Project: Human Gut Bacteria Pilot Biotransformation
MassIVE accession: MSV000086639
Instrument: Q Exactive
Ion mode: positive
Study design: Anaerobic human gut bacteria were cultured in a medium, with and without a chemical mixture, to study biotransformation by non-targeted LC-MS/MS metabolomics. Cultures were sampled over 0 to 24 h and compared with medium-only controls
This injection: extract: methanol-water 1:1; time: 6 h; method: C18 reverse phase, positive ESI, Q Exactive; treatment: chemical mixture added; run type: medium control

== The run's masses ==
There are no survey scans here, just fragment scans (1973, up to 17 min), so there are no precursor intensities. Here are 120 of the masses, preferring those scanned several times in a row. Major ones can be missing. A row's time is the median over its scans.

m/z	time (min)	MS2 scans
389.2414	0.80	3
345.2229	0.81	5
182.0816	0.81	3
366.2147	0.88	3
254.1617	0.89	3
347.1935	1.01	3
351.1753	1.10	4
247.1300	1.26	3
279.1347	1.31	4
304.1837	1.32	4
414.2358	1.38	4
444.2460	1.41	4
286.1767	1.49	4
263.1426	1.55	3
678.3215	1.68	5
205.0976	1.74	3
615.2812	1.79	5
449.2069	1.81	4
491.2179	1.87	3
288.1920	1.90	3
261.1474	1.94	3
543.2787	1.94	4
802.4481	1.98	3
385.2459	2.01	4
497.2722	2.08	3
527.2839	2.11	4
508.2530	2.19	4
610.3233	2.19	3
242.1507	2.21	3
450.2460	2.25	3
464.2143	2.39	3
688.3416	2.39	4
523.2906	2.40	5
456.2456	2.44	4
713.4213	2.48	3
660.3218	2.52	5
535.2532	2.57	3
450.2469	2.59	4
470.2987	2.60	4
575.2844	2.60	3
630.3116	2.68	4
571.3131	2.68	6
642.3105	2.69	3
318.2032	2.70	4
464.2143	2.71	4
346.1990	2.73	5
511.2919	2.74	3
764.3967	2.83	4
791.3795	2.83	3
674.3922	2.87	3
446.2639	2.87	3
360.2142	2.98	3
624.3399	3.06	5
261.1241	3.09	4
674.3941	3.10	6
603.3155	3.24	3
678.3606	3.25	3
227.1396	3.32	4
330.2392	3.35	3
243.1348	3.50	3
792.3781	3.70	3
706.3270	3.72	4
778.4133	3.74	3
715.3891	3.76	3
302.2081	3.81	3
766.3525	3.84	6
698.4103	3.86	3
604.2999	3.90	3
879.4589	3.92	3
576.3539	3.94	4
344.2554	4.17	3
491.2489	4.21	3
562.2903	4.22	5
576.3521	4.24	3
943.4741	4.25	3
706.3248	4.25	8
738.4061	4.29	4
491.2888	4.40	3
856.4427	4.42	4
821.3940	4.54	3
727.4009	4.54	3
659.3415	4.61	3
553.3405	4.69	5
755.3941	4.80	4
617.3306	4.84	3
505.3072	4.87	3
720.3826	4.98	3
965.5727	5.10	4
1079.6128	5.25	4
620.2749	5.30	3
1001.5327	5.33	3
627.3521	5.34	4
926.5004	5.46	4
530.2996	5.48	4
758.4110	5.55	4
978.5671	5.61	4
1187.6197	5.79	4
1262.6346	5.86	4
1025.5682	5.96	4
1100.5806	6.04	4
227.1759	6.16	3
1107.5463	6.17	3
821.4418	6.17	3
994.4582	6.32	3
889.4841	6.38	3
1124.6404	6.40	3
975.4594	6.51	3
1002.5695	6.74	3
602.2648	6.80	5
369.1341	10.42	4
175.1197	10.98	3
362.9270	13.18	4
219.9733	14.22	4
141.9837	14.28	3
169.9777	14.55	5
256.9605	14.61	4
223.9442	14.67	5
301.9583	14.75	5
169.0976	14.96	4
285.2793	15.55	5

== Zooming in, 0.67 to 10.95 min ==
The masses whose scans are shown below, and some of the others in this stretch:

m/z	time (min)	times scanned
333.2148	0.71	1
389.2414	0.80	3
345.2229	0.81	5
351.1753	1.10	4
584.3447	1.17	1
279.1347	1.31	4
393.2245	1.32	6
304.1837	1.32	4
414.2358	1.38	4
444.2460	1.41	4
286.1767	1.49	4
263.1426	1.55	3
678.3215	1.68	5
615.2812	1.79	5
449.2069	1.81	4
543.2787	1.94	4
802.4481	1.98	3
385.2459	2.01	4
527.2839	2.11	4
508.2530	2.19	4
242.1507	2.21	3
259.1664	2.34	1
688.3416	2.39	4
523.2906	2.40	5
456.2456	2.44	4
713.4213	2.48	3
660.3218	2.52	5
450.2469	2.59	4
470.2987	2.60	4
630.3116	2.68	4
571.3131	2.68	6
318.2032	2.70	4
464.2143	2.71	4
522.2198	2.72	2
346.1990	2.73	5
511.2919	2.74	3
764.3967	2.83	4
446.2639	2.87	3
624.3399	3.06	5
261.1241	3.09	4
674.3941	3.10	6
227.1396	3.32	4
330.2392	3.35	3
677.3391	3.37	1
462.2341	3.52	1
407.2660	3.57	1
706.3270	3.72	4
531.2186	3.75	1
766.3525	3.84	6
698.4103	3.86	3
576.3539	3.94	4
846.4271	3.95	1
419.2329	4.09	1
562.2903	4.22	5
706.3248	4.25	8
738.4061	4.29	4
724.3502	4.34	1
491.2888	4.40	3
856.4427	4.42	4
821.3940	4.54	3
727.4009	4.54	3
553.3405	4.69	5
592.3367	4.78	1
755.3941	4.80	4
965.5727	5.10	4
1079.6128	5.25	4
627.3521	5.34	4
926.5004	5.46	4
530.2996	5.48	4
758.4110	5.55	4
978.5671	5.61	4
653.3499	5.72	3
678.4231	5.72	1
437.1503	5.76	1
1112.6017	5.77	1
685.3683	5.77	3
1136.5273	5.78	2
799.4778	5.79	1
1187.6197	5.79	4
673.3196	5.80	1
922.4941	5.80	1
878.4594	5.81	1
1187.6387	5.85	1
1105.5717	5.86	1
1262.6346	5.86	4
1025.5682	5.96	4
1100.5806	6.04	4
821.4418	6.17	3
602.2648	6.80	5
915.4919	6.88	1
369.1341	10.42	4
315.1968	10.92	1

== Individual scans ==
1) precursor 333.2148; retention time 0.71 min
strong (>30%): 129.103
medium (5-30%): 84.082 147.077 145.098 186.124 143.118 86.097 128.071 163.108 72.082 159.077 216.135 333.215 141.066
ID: Likely formula C14H28N4O5 ([M+H]+, ion C14H29N4O5+).
Fragment ions: 333.215: precursor; 216.135: C9H18N3O3+; 186.124: C8H16N3O2+; 163.108: C6H15N2O3+; 159.077: C6H11N2O3+; 147.077: C5H11N2O3+; 145.098: C6H13N2O2+; 143.118: C7H15N2O+; 141.066: C6H9N2O2+; 129.103: C6H13N2O+; 128.071: C6H10NO2+; 86.097: C5H12N+; 84.082: C5H10N+; 72.082: C4H10N+

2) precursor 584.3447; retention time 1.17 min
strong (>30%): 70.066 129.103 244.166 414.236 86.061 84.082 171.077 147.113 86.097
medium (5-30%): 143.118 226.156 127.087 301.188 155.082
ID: Likely formula C26H45N7O8 ([M+H]+, ion C26H46N7O8+).
Fragment ions: 414.236: C18H32N5O6+; 301.188: C13H25N4O4+; 244.166: C11H22N3O3+; 226.156: C11H20N3O2+; 171.077: C7H11N2O3+; 155.082: C7H11N2O2+; 147.113: C6H15N2O2+; 143.118: C7H15N2O+; 129.103: C6H13N2O+; 127.087: C6H11N2O+; 86.097: C5H12N+; 86.061: C4H8NO+; 84.082: C5H10N+; 70.066: C4H8N+

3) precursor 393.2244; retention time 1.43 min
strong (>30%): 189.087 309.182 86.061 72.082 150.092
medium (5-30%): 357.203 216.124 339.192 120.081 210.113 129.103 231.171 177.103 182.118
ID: Best formula C17H32N2O8 as [M+H]+; not identified further.
Fragment ions: 357.203: C17H29N2O6+ (loss of 2 H2O); 339.192: C17H27N2O5+ (loss of 3 H2O); 309.182: C16H25N2O4+; 231.171: C11H23N2O3+; 216.124: C10H18NO4+; 210.113: C11H16NO3+; 189.087: C7H13N2O4+; 182.118: C10H16NO2+; 177.103: C10H13N2O+; 150.092: C9H12NO+; 129.103: C6H13N2O+; 120.081: C8H10N+; 86.061: C4H8NO+; 72.082: C4H10N+

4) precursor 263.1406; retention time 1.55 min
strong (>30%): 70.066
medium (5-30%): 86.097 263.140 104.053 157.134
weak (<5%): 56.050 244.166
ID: Ion formula C14H19N2O3+; adduct and structure open. Class: Carboxylic acids and derivatives. May be an in-source fragment.
Fragment ions: 263.140: precursor; 86.097: C5H12N+; 70.066: C4H8N+; 56.050: C3H6N+

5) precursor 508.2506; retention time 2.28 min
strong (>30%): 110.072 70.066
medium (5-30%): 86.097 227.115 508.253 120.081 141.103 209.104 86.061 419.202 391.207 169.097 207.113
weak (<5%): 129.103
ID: Likely formula C22H33N7O7 ([M+H]+, ion C22H34N7O7+). A better scan would help confirm this.
Fragment ions: 508.253: precursor; 227.115: C9H15N4O3+; 207.113: C11H15N2O2+; 169.097: C8H13N2O2+; 141.103: C7H13N2O+; 129.103: C6H13N2O+; 120.081: C8H10N+; 110.072: C5H8N3+; 86.097: C5H12N+; 86.061: C4H8NO+; 70.066: C4H8N+
Structure candidates for C22H33N7O7 [M+H]+, most likely first: 0.15 CCC(C)C(NC(=O)CNC(=O)C1CCC(=O)N1)C(=O)NC(Cc1cnc[nH]1)C(=O)NC(C)C(=O)O (in silico); 0.85 not listed

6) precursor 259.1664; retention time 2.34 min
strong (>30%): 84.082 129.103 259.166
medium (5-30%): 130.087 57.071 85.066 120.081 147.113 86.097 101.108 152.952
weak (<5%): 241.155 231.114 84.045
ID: Level 3: related to the [M+H]+ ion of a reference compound, CCCC=CC(=O)NC(CCCCN)C(=O)O, with +O (+15.9949 Da). Likely C12H22N2O4, observed as [M+H]+. The scaffold is a hypothesis.
Fragment ions: 259.166: precursor; 241.155: C12H21N2O3+ (loss of H2O); 147.113: C6H15N2O2+; 130.087: C6H12NO2+; 129.103: C6H13N2O+; 101.108: C5H13N2+; 86.097: C5H12N+; 85.066: C5H9O+; 84.082: C5H10N+; 84.045: C4H6NO+

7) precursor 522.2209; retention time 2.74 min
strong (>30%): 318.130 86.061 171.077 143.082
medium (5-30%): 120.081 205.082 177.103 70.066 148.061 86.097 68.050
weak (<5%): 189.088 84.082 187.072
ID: Likely formula C23H31N5O9 ([M+H]+, ion C23H32N5O9+).
Fragment ions: 318.130: C12H20N3O7+; 205.082: C7H13N2O5+; 189.088: C7H13N2O4+; 187.072: C7H11N2O4+; 177.103: C10H13N2O+; 171.077: C7H11N2O3+; 148.061: C5H10NO4+; 143.082: C6H11N2O2+; 120.081: C8H10N+; 86.097: C5H12N+; 86.061: C4H8NO+; 84.082: C5H10N+; 70.066: C4H8N+; 68.050: C4H6N+
Structure candidates for C23H31N5O9 [M+H]+, most likely first: 0.20 NCC(=O)NC(Cc1ccccc1)C(=O)N1CC(O)CC1C(=O)NCC(=O)NC(CCC(=O)O)C(=O)O (in silico); 0.80 not listed

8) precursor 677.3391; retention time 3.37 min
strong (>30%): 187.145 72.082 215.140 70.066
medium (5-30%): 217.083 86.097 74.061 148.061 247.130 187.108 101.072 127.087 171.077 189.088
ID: Likely formula C28H48N6O13 ([M+H]+, ion C28H49N6O13+).
Fragment ions: 247.130: C10H19N2O5+; 217.083: C8H13N2O5+; 215.140: C10H19N2O3+; 189.088: C7H13N2O4+; 187.145: C9H19N2O2+; 187.108: C8H15N2O3+; 171.077: C7H11N2O3+; 148.061: C5H10NO4+; 127.087: C6H11N2O+; 101.072: C4H9N2O+; 86.097: C5H12N+; 74.061: C3H8NO+; 72.082: C4H10N+; 70.066: C4H8N+

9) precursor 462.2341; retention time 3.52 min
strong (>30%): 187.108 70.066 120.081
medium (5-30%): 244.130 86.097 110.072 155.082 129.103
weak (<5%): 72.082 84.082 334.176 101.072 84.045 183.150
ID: Likely formula C22H31N5O6 ([M+H]+, ion C22H32N5O6+).
Fragment ions: 334.176: C17H24N3O4+; 244.130: C10H18N3O4+; 187.108: C8H15N2O3+; 155.082: C7H11N2O2+; 129.103: C6H13N2O+; 120.081: C8H10N+; 110.072: C5H8N3+; 86.097: C5H12N+; 84.082: C5H10N+; 72.082: C4H10N+; 70.066: C4H8N+
Structure candidates for C22H31N5O6 [M+H]+, most likely first: 0.14 CC(NC(=O)C1CCCN1C(=O)CNC(=O)C(C)NC(=O)C(N)Cc1ccccc1)C(=O)O (in silico); 0.07 CC(N)C(=O)NC(Cc1ccccc1)C(=O)NCC(=O)N1CCCC1C(=O)NC(C)C(=O)O (in silico); 0.79 not listed

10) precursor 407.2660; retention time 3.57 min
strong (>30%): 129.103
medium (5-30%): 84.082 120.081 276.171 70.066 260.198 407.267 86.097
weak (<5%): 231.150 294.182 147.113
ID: [M+H]+ of C21H34N4O4; a weak lead is Lys-Phe-Leu, CC(C)CC(NC(=O)C(Cc1ccccc1)NC(=O)C(N)CCCCN)C(=O)O or something close to it. Class: Polypeptides.
Fragment ions: 407.267: precursor; 276.171: C15H22N3O2+; 260.198: C12H26N3O3+; 129.103: C6H13N2O+; 120.081: C8H10N+; 86.097: C5H12N+; 84.082: C5H10N+; 70.066: C4H8N+
Structure candidates for C21H34N4O4 [M+H]+, most likely first: 0.08 Lys-Phe-Leu, CC(C)CC(NC(=O)C(Cc1ccccc1)NC(=O)C(N)CCCCN)C(=O)O; 0.05 Lys-Phe-Ile, CCC(C)C(NC(=O)C(Cc1ccccc1)NC(=O)C(N)CCCCN)C(=O)O; 0.87 not listed

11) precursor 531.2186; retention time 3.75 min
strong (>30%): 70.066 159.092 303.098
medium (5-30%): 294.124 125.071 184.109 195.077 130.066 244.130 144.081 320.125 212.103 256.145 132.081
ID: Likely formula C24H30N6O8 ([M+H]+, ion C24H31N6O8+).
Fragment ions: 320.125: C15H18N3O5+; 303.098: C15H15N2O5+; 294.124: C17H16N3O2+; 256.145: C15H18N3O+; 244.130: C10H18N3O4+; 212.103: C9H14N3O3+; 195.077: C9H11N2O3+; 184.109: C8H14N3O2+; 159.092: C10H11N2+; 144.081: C10H10N+; 132.081: C9H10N+; 130.066: C9H8N+; 125.071: C6H9N2O+; 70.066: C4H8N+
Structure candidates for C24H30N6O8 [M+H]+, most likely first: 0.22 NC(=O)CC(N)C(=O)N1CCCC1C(=O)NC(Cc1c[nH]c2ccccc12)C(=O)NC(CC(=O)O)C(=O)O (in silico); 0.78 not listed

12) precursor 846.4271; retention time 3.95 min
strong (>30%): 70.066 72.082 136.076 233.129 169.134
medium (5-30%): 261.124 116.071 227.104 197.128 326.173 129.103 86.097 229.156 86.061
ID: Likely formula C40H59N7O13 ([M+H]+, ion C40H60N7O13+).
Fragment ions: 261.124: C14H17N2O3+; 233.129: C13H17N2O2+; 229.156: C11H21N2O3+; 197.128: C10H17N2O2+; 169.134: C9H17N2O+; 136.076: C8H10NO+; 129.103: C6H13N2O+; 116.071: C5H10NO2+; 86.097: C5H12N+; 86.061: C4H8NO+; 72.082: C4H10N+; 70.066: C4H8N+

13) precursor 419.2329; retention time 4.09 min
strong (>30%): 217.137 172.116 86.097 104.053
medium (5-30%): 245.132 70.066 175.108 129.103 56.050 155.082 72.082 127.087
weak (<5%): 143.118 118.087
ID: Likely formula C18H34N4O5S ([M+H]+, ion C18H35N4O5S+).
Fragment ions: 245.132: C11H21N2O2S+; 217.137: C10H21N2OS+; 175.108: C7H15N2O3+; 172.116: C9H18NS+; 155.082: C7H11N2O2+; 143.118: C7H15N2O+; 129.103: C6H13N2O+; 127.087: C6H11N2O+; 118.087: C5H12NO2+; 104.053: C4H10NS+; 86.097: C5H12N+; 72.082: C4H10N+; 70.066: C4H8N+; 56.050: C3H6N+
Structure candidates for C18H34N4O5S [M+H]+, most likely first: 0.07 CSCCC(N)C(=O)NC(CC(C)C)C(=O)NCC(=O)NC(C(=O)O)C(C)C (in silico); 0.05 CCC(C)C(NC(=O)C(N)CCSC)C(=O)NCC(=O)NC(C(=O)O)C(C)C (in silico); 0.88 not listed

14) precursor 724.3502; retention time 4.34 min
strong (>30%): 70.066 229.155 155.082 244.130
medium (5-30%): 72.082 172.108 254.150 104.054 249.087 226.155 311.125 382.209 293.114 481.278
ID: Low-mass fragments fit 172.108 C7H14N3O2+, 155.082 C7H11N2O2+.

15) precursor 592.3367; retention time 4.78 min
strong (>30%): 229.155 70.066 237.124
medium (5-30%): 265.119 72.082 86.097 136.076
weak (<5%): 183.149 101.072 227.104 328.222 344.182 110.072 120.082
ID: Likely formula C29H45N5O8 ([M+H]+, ion C29H46N5O8+).
Fragment ions: 265.119: C13H17N2O4+; 237.124: C12H17N2O3+; 229.155: C11H21N2O3+; 183.149: C10H19N2O+; 136.076: C8H10NO+; 86.097: C5H12N+; 72.082: C4H10N+; 70.066: C4H8N+

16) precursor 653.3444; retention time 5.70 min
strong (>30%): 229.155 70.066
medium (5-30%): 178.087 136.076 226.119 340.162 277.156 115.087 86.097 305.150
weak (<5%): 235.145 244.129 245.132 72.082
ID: Low-mass fragments fit 136.076 C8H10NO+, 115.087 C5H11N2O+, 86.097 C5H12N+.

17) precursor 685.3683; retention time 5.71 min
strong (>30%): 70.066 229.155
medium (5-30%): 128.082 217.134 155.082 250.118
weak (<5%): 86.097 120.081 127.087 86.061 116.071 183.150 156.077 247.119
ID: Best ion formula, uncertain: C33H49N8O8+.
Fragment ions: 229.155: C11H21N2O3+; 217.134: C13H17N2O+; 155.082: C7H11N2O2+; 128.082: C5H10N3O+; 127.087: C6H11N2O+; 120.081: C8H10N+; 86.097: C5H12N+; 70.066: C4H8N+

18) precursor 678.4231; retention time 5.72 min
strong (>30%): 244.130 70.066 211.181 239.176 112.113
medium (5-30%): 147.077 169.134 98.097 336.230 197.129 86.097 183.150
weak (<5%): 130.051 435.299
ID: Best ion formula, uncertain: C33H56N7O8+.
Fragment ions: 435.299: C23H39N4O4+; 336.230: C18H30N3O3+; 244.130: C10H18N3O4+; 239.176: C13H23N2O2+; 211.181: C12H23N2O+; 197.129: C10H17N2O2+; 183.150: C10H19N2O+; 169.134: C9H17N2O+; 147.077: C5H11N2O3+; 130.051: C5H8NO3+; 112.113: C7H14N+; 98.097: C6H12N+; 86.097: C5H12N+; 70.066: C4H8N+

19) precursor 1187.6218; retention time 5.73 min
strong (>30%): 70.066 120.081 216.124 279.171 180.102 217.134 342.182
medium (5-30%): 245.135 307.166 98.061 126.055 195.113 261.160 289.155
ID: Low-mass fragments fit 126.055 C6H8NO2+, 120.081 C8H10N+, 98.061 C5H8NO+.

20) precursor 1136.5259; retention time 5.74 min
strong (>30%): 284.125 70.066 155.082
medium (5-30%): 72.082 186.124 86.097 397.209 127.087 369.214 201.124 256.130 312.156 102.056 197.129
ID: Low-mass fragments fit 155.082 C7H11N2O2+, 127.087 C6H11N2O+, 102.056 C4H8NO2+, 86.097 C5H12N+.

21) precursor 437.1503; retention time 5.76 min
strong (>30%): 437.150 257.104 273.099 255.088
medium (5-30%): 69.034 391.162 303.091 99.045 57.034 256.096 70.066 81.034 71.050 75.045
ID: Low-mass fragments fit 99.045 C5H7O2+, 81.034 C5H5O+. Formula candidates: C19H25N4O6S+, score 0.31.

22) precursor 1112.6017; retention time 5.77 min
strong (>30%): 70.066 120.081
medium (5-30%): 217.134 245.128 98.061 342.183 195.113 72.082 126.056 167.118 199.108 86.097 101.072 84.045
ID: Low-mass fragments fit 167.118 C9H15N2O+, 126.056 C6H8NO2+, 120.081 C8H10N+, 98.061 C5H8NO+, 86.097 C5H12N+, 84.045 C4H6NO+.

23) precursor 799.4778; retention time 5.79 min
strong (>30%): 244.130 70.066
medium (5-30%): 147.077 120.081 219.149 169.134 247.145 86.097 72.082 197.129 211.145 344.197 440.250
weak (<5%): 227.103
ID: Low-mass fragments fit 169.134 C9H17N2O+, 147.077 C5H11N2O3+, 120.081 C8H10N+, 86.097 C5H12N+.

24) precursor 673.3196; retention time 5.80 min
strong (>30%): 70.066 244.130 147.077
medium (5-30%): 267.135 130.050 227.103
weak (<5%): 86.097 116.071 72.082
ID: Low-mass fragments fit 147.077 C5H11N2O3+, 130.050 C5H8NO3+.

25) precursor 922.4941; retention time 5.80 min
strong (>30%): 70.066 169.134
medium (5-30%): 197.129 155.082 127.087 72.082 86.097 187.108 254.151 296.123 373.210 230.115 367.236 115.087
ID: Low-mass fragments fit 169.134 C9H17N2O+, 155.082 C7H11N2O2+, 127.087 C6H11N2O+, 115.087 C5H11N2O+, 86.097 C5H12N+.

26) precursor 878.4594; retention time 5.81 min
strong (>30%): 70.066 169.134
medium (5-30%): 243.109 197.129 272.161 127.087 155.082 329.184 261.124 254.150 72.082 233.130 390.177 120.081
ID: Low-mass fragments fit 169.134 C9H17N2O+, 155.082 C7H11N2O2+, 127.087 C6H11N2O+, 120.081 C8H10N+.

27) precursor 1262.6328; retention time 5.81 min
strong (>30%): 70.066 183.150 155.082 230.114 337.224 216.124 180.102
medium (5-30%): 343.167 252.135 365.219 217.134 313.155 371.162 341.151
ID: Low-mass fragments fit 155.082 C7H11N2O2+.

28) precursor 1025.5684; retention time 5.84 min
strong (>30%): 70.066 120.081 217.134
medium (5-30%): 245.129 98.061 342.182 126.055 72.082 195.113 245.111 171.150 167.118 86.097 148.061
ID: Best ion formula, uncertain: C50H77N10O13+.
Fragment ions: 342.182: C19H24N3O3+; 245.129: C14H17N2O2+; 217.134: C13H17N2O+; 195.113: C10H15N2O2+; 171.150: C9H19N2O+; 167.118: C9H15N2O+; 148.061: C5H10NO4+; 126.055: C6H8NO2+; 120.081: C8H10N+; 98.061: C5H8NO+; 86.097: C5H12N+; 72.082: C4H10N+; 70.066: C4H8N+

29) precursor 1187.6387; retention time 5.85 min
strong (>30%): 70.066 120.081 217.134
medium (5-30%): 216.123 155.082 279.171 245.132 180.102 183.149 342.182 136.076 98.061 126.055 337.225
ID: Low-mass fragments fit 155.082 C7H11N2O2+, 136.076 C8H10NO+, 126.055 C6H8NO2+, 120.081 C8H10N+, 98.061 C5H8NO+.

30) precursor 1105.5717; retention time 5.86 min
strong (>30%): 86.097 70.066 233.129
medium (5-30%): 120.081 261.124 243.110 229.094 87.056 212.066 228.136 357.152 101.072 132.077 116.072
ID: Low-mass fragments fit 120.081 C8H10N+, 101.072 C4H9N2O+, 87.056 C3H7N2O+, 86.097 C5H12N+.

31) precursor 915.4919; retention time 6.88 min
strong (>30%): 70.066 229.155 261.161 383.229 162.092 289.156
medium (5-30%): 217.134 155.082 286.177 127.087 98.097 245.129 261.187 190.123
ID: Low-mass fragments fit 155.082 C7H11N2O2+, 127.087 C6H11N2O+, 98.097 C6H12N+.

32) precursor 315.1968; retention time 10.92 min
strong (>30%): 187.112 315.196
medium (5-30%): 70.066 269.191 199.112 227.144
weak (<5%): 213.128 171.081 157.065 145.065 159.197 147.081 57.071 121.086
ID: Putatively 1,4a-dimethyl-9-oxo-7-propan-2-yl-3,4,10,10a-tetrahydro-2H-phenanthrene-1-carboxylic acid (C20H26O3, [M+H]+): CC(C)c1ccc2c(c1)C(=O)CC1C(C)(C(=O)O)CCCC21C Stereochemistry is not determined.
Fragment ions: 315.196: precursor; 269.191: C19H25O+ (loss of CH2O2); 227.144: C16H19O+ (loss of C4H8O2); 213.128: C15H17O+; 199.112: C14H15O+; 187.112: C13H15O+; 171.081: C12H11O+; 147.081: C10H11O+; 145.065: C10H9O+

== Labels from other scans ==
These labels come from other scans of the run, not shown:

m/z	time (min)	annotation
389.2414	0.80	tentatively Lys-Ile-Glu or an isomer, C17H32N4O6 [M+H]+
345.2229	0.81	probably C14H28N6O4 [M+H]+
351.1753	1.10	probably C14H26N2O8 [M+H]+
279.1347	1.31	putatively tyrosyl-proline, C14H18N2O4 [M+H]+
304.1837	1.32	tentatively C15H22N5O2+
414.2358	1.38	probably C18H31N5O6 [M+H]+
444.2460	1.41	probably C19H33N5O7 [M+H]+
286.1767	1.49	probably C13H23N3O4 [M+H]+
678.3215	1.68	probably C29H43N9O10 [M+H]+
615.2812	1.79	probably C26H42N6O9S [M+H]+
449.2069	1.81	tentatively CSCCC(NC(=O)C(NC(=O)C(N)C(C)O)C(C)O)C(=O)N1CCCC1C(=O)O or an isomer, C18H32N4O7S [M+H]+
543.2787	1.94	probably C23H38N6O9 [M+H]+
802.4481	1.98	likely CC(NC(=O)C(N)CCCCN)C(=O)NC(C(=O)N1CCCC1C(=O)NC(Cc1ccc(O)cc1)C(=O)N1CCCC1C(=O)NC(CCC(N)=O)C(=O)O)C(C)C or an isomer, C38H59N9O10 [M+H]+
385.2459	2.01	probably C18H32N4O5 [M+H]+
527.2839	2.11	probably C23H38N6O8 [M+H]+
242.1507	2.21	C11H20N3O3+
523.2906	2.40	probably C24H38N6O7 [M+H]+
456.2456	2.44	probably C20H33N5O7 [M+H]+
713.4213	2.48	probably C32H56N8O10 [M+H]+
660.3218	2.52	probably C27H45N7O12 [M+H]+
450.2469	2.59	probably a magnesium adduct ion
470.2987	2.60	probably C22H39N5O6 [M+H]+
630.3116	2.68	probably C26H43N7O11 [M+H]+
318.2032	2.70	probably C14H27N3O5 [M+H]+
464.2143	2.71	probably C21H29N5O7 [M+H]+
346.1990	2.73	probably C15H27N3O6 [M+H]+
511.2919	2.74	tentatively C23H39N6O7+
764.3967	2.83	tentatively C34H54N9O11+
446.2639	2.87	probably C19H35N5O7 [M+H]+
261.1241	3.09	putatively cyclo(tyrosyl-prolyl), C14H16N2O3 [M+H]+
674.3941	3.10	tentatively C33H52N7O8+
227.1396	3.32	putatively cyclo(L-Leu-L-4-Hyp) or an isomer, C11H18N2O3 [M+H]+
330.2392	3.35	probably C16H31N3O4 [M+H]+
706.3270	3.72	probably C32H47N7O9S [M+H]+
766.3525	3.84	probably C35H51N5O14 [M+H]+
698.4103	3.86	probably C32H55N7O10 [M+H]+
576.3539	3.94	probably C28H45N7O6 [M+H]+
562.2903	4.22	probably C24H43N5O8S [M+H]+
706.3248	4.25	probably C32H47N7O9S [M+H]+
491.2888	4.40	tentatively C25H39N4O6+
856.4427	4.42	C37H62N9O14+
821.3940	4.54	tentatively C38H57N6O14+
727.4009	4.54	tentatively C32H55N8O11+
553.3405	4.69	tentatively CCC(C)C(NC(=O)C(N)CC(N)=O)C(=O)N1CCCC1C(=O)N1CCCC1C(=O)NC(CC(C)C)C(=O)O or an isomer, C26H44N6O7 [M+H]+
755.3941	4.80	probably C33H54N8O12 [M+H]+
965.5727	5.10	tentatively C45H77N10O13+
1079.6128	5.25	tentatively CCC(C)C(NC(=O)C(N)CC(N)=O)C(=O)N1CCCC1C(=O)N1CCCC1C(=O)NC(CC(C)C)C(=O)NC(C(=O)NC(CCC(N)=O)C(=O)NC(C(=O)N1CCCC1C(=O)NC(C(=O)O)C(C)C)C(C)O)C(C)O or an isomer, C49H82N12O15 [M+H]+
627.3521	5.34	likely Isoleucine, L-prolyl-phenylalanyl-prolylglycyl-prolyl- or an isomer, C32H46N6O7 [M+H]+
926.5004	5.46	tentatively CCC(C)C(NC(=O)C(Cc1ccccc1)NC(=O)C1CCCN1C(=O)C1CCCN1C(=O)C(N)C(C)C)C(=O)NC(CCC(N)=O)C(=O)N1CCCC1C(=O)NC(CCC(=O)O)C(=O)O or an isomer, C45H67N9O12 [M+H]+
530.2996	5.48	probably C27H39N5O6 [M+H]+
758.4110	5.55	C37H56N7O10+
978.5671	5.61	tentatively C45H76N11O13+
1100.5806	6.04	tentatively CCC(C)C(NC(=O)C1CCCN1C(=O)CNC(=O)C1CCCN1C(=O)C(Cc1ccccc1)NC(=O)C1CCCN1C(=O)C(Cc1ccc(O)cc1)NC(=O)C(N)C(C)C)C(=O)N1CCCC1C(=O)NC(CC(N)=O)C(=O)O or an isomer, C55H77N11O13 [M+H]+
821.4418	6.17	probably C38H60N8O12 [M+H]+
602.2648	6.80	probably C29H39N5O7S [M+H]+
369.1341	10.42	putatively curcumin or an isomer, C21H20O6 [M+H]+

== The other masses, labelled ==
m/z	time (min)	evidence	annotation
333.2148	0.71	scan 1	probably C14H28N4O5 [M+H]+
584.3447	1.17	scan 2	probably C26H45N7O8 [M+H]+
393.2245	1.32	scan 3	probably C17H32N2O8 [M+H]+
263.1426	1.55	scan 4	C14H19N2O3+
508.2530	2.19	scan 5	probably C22H33N7O7 [M+H]+
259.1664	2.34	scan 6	probably C12H22N2O4 [M+H]+
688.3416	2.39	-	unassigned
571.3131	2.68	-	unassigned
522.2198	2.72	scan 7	probably C23H31N5O9 [M+H]+
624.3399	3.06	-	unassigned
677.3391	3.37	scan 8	probably C28H48N6O13 [M+H]+
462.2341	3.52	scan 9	probably C22H31N5O6 [M+H]+
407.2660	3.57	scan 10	tentatively Lys-Phe-Leu or an isomer, C21H34N4O4 [M+H]+
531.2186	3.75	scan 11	probably C24H30N6O8 [M+H]+
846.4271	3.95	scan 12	probably C40H59N7O13 [M+H]+
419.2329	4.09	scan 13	probably C18H34N4O5S [M+H]+
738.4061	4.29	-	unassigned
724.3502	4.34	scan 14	unassigned
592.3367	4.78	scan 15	probably C29H45N5O8 [M+H]+
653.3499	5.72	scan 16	unassigned
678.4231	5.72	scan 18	tentatively C33H56N7O8+
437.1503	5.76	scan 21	unassigned
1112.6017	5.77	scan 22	unassigned
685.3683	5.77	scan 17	tentatively C33H49N8O8+
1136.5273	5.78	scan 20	unassigned
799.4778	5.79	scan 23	unassigned
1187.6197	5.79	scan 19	unassigned
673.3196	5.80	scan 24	unassigned
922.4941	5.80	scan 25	unassigned
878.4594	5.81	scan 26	unassigned
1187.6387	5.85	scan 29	unassigned
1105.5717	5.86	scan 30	unassigned
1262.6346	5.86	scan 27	unassigned
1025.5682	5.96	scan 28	tentatively C50H77N10O13+
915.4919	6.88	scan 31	unassigned
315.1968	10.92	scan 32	putatively 1,4a-dimethyl-9-oxo-7-propan-2-yl-3,4,10,10a-tetrahydro-2H-phenanthrene-1-carboxylic acid, C20H26O3 [M+H]+